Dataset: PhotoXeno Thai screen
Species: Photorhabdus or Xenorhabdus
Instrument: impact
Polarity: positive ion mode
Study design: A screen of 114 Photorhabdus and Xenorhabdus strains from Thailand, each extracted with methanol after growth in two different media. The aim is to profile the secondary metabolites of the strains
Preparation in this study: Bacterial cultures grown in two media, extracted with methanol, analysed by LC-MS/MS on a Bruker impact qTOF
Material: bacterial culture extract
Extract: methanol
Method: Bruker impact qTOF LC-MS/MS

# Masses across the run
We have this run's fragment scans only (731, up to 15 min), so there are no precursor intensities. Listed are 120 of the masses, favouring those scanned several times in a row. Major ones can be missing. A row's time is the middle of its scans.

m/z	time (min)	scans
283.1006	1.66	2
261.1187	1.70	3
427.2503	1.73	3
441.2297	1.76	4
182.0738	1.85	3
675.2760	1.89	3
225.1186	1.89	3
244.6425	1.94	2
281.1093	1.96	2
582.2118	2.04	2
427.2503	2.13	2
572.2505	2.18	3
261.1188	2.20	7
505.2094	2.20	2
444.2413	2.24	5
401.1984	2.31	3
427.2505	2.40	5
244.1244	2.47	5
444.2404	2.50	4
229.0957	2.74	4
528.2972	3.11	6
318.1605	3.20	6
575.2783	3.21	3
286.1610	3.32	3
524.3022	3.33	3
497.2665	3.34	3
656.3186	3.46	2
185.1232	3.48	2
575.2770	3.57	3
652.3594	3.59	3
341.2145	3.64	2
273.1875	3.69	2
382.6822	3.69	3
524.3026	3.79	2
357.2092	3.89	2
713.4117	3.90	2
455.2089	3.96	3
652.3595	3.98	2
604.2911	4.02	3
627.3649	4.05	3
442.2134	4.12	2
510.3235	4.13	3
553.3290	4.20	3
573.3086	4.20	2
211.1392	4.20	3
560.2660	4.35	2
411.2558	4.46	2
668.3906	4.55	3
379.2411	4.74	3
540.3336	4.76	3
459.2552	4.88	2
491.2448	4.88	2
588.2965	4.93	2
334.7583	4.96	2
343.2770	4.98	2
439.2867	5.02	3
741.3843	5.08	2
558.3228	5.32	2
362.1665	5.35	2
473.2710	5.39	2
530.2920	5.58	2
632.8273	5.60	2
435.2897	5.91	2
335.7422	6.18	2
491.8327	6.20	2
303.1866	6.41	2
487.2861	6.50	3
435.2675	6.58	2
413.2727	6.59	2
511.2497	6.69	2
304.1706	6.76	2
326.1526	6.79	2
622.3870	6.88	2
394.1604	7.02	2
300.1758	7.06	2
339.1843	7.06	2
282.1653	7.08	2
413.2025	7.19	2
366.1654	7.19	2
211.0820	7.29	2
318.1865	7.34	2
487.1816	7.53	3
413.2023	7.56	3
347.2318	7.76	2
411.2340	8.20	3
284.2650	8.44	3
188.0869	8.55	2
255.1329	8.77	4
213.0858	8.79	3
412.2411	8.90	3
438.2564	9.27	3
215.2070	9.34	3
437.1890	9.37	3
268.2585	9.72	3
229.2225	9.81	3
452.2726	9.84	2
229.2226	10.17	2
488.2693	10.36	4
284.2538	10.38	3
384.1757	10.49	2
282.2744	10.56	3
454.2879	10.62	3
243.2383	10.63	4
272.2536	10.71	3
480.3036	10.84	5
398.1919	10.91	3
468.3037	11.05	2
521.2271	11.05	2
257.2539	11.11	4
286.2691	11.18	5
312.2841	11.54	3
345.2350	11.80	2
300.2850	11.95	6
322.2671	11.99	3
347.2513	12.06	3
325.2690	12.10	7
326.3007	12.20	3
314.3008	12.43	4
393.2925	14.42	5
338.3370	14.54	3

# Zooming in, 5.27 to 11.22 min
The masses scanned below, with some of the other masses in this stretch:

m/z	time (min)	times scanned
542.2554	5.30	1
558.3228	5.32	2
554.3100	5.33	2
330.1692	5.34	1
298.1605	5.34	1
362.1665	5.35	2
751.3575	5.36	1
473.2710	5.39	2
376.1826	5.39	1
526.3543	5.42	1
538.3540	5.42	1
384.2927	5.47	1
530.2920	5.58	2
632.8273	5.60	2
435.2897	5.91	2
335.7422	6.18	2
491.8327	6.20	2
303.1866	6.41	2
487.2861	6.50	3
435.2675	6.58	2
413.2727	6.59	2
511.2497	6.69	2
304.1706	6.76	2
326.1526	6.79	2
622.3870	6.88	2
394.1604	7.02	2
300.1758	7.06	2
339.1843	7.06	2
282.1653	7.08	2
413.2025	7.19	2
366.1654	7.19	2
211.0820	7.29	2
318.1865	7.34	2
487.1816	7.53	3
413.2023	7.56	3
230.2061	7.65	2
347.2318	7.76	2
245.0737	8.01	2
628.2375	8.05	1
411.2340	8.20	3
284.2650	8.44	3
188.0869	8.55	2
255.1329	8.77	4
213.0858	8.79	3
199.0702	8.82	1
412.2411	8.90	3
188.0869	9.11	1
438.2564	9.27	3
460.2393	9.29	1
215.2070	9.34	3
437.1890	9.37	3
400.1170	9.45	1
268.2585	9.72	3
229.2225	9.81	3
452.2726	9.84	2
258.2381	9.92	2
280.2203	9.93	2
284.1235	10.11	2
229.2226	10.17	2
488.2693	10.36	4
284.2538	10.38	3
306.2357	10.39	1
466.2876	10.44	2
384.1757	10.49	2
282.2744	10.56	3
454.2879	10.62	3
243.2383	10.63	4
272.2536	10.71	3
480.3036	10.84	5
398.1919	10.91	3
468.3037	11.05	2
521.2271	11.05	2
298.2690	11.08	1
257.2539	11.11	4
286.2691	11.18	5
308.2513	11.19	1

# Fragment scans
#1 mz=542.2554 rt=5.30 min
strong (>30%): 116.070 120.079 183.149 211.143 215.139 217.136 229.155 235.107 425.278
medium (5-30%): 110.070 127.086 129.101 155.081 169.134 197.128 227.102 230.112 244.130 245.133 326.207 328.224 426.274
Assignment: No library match. No formula scored well. Small ions: 116.070 C5H10NO2+.

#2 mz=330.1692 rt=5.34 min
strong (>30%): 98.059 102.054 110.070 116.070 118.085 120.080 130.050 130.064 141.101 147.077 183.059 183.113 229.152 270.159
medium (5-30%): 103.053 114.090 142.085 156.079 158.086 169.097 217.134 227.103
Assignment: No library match. No formula scored well. Small ions: 118.085 C5H12NO2+, 116.070 C5H10NO2+, 102.054 C4H8NO2+.

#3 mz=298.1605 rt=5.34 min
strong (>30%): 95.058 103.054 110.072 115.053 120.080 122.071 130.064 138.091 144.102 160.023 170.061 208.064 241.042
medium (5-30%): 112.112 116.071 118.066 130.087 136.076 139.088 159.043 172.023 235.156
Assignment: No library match. No formula scored well. Small ions: 116.071 C5H10NO2+, 112.112 C7H14N+.

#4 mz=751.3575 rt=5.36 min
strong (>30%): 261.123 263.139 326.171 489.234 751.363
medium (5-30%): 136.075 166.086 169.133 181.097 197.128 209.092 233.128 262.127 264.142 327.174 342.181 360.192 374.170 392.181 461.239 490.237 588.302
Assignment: [M+H]+ of C38H50N6O10; probably CC(C)C(NC(=O)C1CCCN1C(=O)C(N)Cc1ccc(O)cc1)C(=O)NC(CCC(=O)O)C(=O)N1CCCC1C(=O)NC(Cc1ccccc1)C(=O)O or a near isomer.
Annotated peaks: 136.075: C8H10NO+ | 166.086: C9H12NO2+ | 169.133: C9H17N2O+ | 181.097: C9H13N2O2+ | 197.128: C10H17N2O2+ | 209.092: C10H13N2O3+ | 233.128: C13H17N2O2+ | 751.363: precursor

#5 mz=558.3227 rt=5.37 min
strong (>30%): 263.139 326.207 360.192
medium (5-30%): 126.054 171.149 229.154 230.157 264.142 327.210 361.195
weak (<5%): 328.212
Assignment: Tentatively CC(C)C(N)C(=O)NC(C(=O)N1CCCC1C(=O)N1CCCC1C(=O)NC(Cc1ccccc1)C(=O)O)C(C)C or a related isomer (C29H43N5O6, [M+H]+).
Annotated peaks: 126.054: C6H8NO2+ | 171.149: C9H19N2O+ | 229.154: C11H21N2O3+ | 360.192: C19H26N3O4+

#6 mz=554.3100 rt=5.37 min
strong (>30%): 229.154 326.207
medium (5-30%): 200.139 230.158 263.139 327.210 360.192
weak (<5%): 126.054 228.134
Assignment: Best ion formula, uncertain: C26H44N5O8+.
Annotated peaks: 126.054: C6H8NO2+ | 200.139: C9H18N3O2+ | 228.134: C10H18N3O3+ | 229.154: C11H21N2O3+

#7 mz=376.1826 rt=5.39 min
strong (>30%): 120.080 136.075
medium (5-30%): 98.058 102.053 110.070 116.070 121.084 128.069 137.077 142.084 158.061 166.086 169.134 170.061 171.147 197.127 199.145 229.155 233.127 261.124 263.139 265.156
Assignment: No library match. Candidate ion formulas, none certain: C19H26N3O5+, score 0.14. Small ions: 116.070 C5H10NO2+, 102.053 C4H8NO2+.

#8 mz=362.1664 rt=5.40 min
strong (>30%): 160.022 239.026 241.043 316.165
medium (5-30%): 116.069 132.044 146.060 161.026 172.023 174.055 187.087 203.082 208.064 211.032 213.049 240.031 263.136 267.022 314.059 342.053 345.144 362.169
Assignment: Likely formula C18H23N3O5 ([M+H]+, ion C18H24N3O5+). A better scan would help confirm this.
Annotated peaks: 116.069: C5H10NO2+ | 132.044: C8H6NO+ | 146.060: C9H8NO+ | 160.022: C5H6NO5+ | 172.023: C6H6NO5+ | 174.055: C10H8NO2+ | 187.087: C11H11N2O+ | 211.032: C8H7N2O5+ | 213.049: C8H9N2O5+ | 263.136: C14H19N2O3+ (loss of C4H5NO2) | 316.165: C17H22N3O3+ (loss of CH2O2) | 345.144: C18H21N2O5+ (loss of NH3) | 362.169: precursor

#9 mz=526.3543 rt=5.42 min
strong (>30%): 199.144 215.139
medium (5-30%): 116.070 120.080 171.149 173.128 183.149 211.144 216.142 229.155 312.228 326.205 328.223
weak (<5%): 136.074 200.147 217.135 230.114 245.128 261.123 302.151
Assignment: Likely formula C26H47N5O6 ([M+H]+, ion C26H48N5O6+).
Annotated peaks: 116.070: C5H10NO2+ | 136.074: C8H10NO+ | 171.149: C9H19N2O+ | 173.128: C8H17N2O2+ | 183.149: C10H19N2O+ | 199.144: C10H19N2O2+ | 211.144: C11H19N2O2+ | 215.139: C10H19N2O3+ | 312.228: C16H30N3O3+ | 328.223: C16H30N3O4+

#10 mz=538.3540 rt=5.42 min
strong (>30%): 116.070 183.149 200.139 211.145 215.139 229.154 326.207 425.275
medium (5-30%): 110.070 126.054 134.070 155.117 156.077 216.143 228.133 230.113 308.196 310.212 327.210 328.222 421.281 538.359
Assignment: Best ion formula, uncertain: C27H48N5O6+. A better scan would help confirm this.
Annotated peaks: 110.070: C5H8N3+ | 116.070: C5H10NO2+ | 126.054: C6H8NO2+ | 134.070: C7H8N3+ | 155.117: C8H15N2O+ | 183.149: C10H19N2O+ | 200.139: C9H18N3O2+ | 215.139: C10H19N2O3+ | 228.133: C10H18N3O3+ | 229.154: C11H21N2O3+ | 230.113: C9H16N3O4+ | 308.196: C16H26N3O3+ | 310.212: C16H28N3O3+ | 326.207: C16H28N3O4+ | 421.281: C22H37N4O4+ | 538.359: precursor

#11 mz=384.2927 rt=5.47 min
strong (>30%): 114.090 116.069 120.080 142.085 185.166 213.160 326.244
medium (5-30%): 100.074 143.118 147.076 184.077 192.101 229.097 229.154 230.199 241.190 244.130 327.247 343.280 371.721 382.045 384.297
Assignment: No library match. No formula scored well. Small ions: 116.069 C5H10NO2+.

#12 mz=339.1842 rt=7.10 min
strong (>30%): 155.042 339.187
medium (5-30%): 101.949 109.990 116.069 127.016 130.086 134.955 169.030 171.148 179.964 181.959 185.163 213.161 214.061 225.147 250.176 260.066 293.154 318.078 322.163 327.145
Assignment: Best ion formula, uncertain: C15H28N2NaO5+.
Ranked candidates for C15H28N2O5 [M+Na]+: 3-hydroxyundecanoyl asparagine, CCCCCCCCC(O)CC(=O)NC(CC(N)=O)C(=O)O (in silico), p=0.11 | 4-amino-2-(decoxycarbonylamino)-4-oxobutanoic acid, CCCCCCCCCCOC(=O)NC(CC(N)=O)C(=O)O, p=0.04 | not listed, p=0.85
Annotated peaks: 116.069: C5H10NO2+ | 130.086: C6H12NO2+ | 171.148: C9H19N2O+ | 185.163: C10H21N2O+ | 322.163: C15H25NNaO5+ (loss of NH3) | 339.187: precursor

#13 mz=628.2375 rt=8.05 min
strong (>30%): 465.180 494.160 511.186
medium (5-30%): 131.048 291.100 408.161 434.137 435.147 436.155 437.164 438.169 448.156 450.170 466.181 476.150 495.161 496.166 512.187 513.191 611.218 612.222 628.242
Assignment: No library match. Candidate ion formulas, none certain: C25H42NO17+, score 0.26; C32H38NO12+, score 0.16.

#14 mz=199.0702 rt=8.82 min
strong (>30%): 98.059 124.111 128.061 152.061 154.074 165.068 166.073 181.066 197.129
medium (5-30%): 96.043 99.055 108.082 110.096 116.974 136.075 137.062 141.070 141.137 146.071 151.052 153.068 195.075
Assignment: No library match. No formula scored well.

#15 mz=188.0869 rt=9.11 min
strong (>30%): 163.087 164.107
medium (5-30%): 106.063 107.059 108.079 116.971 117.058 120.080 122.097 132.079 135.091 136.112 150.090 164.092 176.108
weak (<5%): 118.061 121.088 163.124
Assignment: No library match. No formula scored well. Small ions: 122.097 C8H12N+.

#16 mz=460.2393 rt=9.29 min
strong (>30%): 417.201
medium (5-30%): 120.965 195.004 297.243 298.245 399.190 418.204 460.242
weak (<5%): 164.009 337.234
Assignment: Likely formula C20H40NO7P ([M+Na]+, ion C20H40NNaO7P+).
Annotated peaks: 297.243: C18H33O3+ | 337.234: C18H34NaO4+ | 399.190: C18H33NaO6P+ (loss of C2H7NO) | 417.201: C18H35NaO7P+ (loss of C2H5N) | 460.242: precursor

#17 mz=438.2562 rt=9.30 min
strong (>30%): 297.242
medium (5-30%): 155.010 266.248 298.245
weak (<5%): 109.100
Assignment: Elutes with scan 16, and together they fit one molecule, C20H40NO7P, as [M+Na]+ there and [M+H]+ here. [M+H]+ of LPE 15:1, C20H40NO7P (rule-based lipid annotation).
Annotated peaks: 109.100: C8H13+ | 266.248: C17H32NO+ | 297.242: C18H33O3+

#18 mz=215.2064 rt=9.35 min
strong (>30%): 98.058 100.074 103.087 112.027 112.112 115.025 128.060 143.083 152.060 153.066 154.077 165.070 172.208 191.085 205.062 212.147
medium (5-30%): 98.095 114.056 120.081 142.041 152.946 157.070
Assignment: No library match. No formula scored well.

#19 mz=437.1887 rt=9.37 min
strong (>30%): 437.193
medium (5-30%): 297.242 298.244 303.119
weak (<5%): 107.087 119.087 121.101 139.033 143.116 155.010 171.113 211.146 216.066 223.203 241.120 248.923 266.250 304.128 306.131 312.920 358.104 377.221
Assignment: Best ion formula, uncertain: C24H30NaO6+. A better scan would help confirm this.

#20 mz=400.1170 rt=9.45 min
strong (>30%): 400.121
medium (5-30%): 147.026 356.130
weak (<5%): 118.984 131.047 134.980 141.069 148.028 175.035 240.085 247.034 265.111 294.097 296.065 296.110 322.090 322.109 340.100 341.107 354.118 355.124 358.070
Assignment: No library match. No formula scored well. Precursor loses CO2 to 356.130, C2H4O2 to 340.100.

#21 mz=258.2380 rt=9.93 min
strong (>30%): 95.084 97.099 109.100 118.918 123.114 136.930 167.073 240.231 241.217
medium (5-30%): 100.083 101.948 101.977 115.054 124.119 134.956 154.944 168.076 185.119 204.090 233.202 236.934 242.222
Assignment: Best ion formula, uncertain: C15H32NO2+. A better scan would help confirm this.

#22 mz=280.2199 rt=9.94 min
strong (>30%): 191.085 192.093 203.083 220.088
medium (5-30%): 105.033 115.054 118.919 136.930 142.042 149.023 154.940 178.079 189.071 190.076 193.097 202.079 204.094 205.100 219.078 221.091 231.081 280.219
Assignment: Best ion formula, uncertain: C15H31NNaO2+. Another ion of the same compound would help confirm this. Much of the strong signal is not assigned to this ion.

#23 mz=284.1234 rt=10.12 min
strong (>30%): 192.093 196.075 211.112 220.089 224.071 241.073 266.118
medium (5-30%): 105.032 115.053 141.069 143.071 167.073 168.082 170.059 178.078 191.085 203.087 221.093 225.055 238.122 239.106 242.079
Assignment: Probably not a sample metabolite as such: calcium adduct ion, CaC11H25O4Na+.

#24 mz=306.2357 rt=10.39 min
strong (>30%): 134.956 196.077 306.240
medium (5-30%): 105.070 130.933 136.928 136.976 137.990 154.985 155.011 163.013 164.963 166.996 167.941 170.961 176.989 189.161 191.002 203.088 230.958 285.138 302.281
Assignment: Best ion formula, uncertain: C17H33NNaO2+. Another ion of the same compound would help confirm this. Much of the strong signal is not assigned to this ion.

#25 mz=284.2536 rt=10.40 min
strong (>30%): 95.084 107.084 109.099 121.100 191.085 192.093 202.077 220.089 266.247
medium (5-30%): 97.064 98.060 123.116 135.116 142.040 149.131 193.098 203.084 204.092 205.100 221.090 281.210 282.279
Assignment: Composition C17H34NO2+; not identified further. A better scan would help confirm this. Much of the strong signal is not assigned to this ion.

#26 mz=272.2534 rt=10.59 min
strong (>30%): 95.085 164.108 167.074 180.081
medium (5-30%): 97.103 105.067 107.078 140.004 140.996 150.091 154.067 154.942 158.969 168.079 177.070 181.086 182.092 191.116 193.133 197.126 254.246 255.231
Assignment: Best ion formula, uncertain: C16H34NO2+. A better scan would help confirm this. Much of the strong signal is not assigned to this ion.

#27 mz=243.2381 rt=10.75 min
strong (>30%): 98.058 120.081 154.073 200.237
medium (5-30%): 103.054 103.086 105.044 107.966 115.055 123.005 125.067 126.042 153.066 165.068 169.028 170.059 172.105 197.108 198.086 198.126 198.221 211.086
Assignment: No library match. No formula scored well.

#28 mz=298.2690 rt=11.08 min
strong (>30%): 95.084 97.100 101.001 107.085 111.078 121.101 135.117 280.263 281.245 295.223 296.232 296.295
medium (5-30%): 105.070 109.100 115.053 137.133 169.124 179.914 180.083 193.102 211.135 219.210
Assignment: Composition C18H36NO2+; not identified further. A better scan would help confirm this.

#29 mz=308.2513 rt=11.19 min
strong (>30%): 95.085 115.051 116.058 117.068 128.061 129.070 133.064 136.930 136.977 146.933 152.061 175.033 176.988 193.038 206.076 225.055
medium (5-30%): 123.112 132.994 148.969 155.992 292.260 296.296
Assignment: Best ion formula, uncertain: C17H35NNaO2+. Another ion of the same compound would help confirm this.

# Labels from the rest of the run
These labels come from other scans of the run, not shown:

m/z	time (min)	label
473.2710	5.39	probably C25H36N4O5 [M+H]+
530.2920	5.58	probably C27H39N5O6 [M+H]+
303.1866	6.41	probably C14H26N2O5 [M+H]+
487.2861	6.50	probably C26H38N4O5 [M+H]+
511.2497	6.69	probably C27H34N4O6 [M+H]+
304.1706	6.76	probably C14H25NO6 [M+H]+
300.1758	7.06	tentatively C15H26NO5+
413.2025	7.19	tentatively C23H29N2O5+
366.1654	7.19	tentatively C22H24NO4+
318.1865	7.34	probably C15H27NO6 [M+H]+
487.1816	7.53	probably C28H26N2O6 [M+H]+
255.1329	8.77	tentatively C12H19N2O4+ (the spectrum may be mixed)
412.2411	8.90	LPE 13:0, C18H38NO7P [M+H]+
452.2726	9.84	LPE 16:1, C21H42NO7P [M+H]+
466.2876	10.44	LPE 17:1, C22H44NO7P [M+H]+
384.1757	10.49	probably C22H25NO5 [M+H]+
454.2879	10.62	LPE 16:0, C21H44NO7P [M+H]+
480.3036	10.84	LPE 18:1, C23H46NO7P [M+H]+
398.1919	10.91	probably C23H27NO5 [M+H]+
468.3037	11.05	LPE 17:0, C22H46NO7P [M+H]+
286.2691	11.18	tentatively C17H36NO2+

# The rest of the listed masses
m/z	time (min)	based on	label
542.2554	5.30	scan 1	unlabelled
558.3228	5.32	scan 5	tentatively CC(C)C(N)C(=O)NC(C(=O)N1CCCC1C(=O)N1CCCC1C(=O)NC(Cc1ccccc1)C(=O)O)C(C)C or an isomer, C29H43N5O6 [M+H]+
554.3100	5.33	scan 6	tentatively C26H44N5O8+
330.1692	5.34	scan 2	unlabelled
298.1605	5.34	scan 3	unlabelled
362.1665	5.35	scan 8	probably C18H23N3O5 [M+H]+
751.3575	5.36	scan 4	likely CC(C)C(NC(=O)C1CCCN1C(=O)C(N)Cc1ccc(O)cc1)C(=O)NC(CCC(=O)O)C(=O)N1CCCC1C(=O)NC(Cc1ccccc1)C(=O)O or an isomer, C38H50N6O10 [M+H]+
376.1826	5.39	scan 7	unlabelled
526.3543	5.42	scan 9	probably C26H47N5O6 [M+H]+
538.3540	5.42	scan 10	tentatively C27H48N5O6+
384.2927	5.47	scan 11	unlabelled
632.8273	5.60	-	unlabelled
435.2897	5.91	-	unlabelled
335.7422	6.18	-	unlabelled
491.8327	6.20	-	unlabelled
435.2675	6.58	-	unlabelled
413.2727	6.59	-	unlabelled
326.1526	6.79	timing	probably [M+Na]+ of the molecule that gives 304.1706 (C14H25NO6)
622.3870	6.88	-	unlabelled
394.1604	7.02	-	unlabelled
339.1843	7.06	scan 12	tentatively C15H28N2NaO5+
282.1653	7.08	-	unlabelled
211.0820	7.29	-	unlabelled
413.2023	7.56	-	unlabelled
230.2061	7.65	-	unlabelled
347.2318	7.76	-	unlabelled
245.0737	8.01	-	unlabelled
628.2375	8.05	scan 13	unlabelled
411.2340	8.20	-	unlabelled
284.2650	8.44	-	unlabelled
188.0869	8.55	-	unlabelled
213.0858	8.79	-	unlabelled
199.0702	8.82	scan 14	unlabelled
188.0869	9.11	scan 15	unlabelled
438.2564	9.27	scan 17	LPE 15:1, C20H40NO7P [M+H]+
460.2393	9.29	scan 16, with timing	probably [M+Na]+ of the molecule that gives 438.2564 (LPE 15:1)
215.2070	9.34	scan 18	unlabelled
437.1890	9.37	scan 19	tentatively C24H30NaO6+
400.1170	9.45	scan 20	unlabelled
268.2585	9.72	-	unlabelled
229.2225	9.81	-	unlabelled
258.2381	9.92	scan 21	tentatively C15H32NO2+
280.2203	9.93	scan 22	tentatively C15H31NNaO2+ (the spectrum may be mixed)
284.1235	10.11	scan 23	probably a calcium adduct ion
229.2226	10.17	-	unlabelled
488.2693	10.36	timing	probably [M+Na]+ of the molecule that gives 466.2876 (LPE 17:1)
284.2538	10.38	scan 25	probably C17H34NO2+ (the spectrum may be mixed)
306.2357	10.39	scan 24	tentatively C17H33NNaO2+ (the spectrum may be mixed)
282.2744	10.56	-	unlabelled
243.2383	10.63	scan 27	unlabelled
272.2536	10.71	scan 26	tentatively C16H34NO2+ (the spectrum may be mixed)
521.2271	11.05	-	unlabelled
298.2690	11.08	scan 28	probably C18H36NO2+
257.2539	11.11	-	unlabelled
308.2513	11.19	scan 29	tentatively C17H35NNaO2+

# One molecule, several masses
- At 6.76 min, 2 masses probably come from one molecule, C14H25NO6: 304.1706 [M+H]+ and 326.1526 [M+Na]+.
- At 9.27 min, 2 masses probably come from one molecule, LPE 15:1 (C20H40NO7P): 438.2564 [M+H]+ and 460.2393 [M+Na]+.
- At 10.44 min, 2 masses probably come from one molecule, LPE 17:1 (C22H44NO7P): 466.2876 [M+H]+ and 488.2693 [M+Na]+.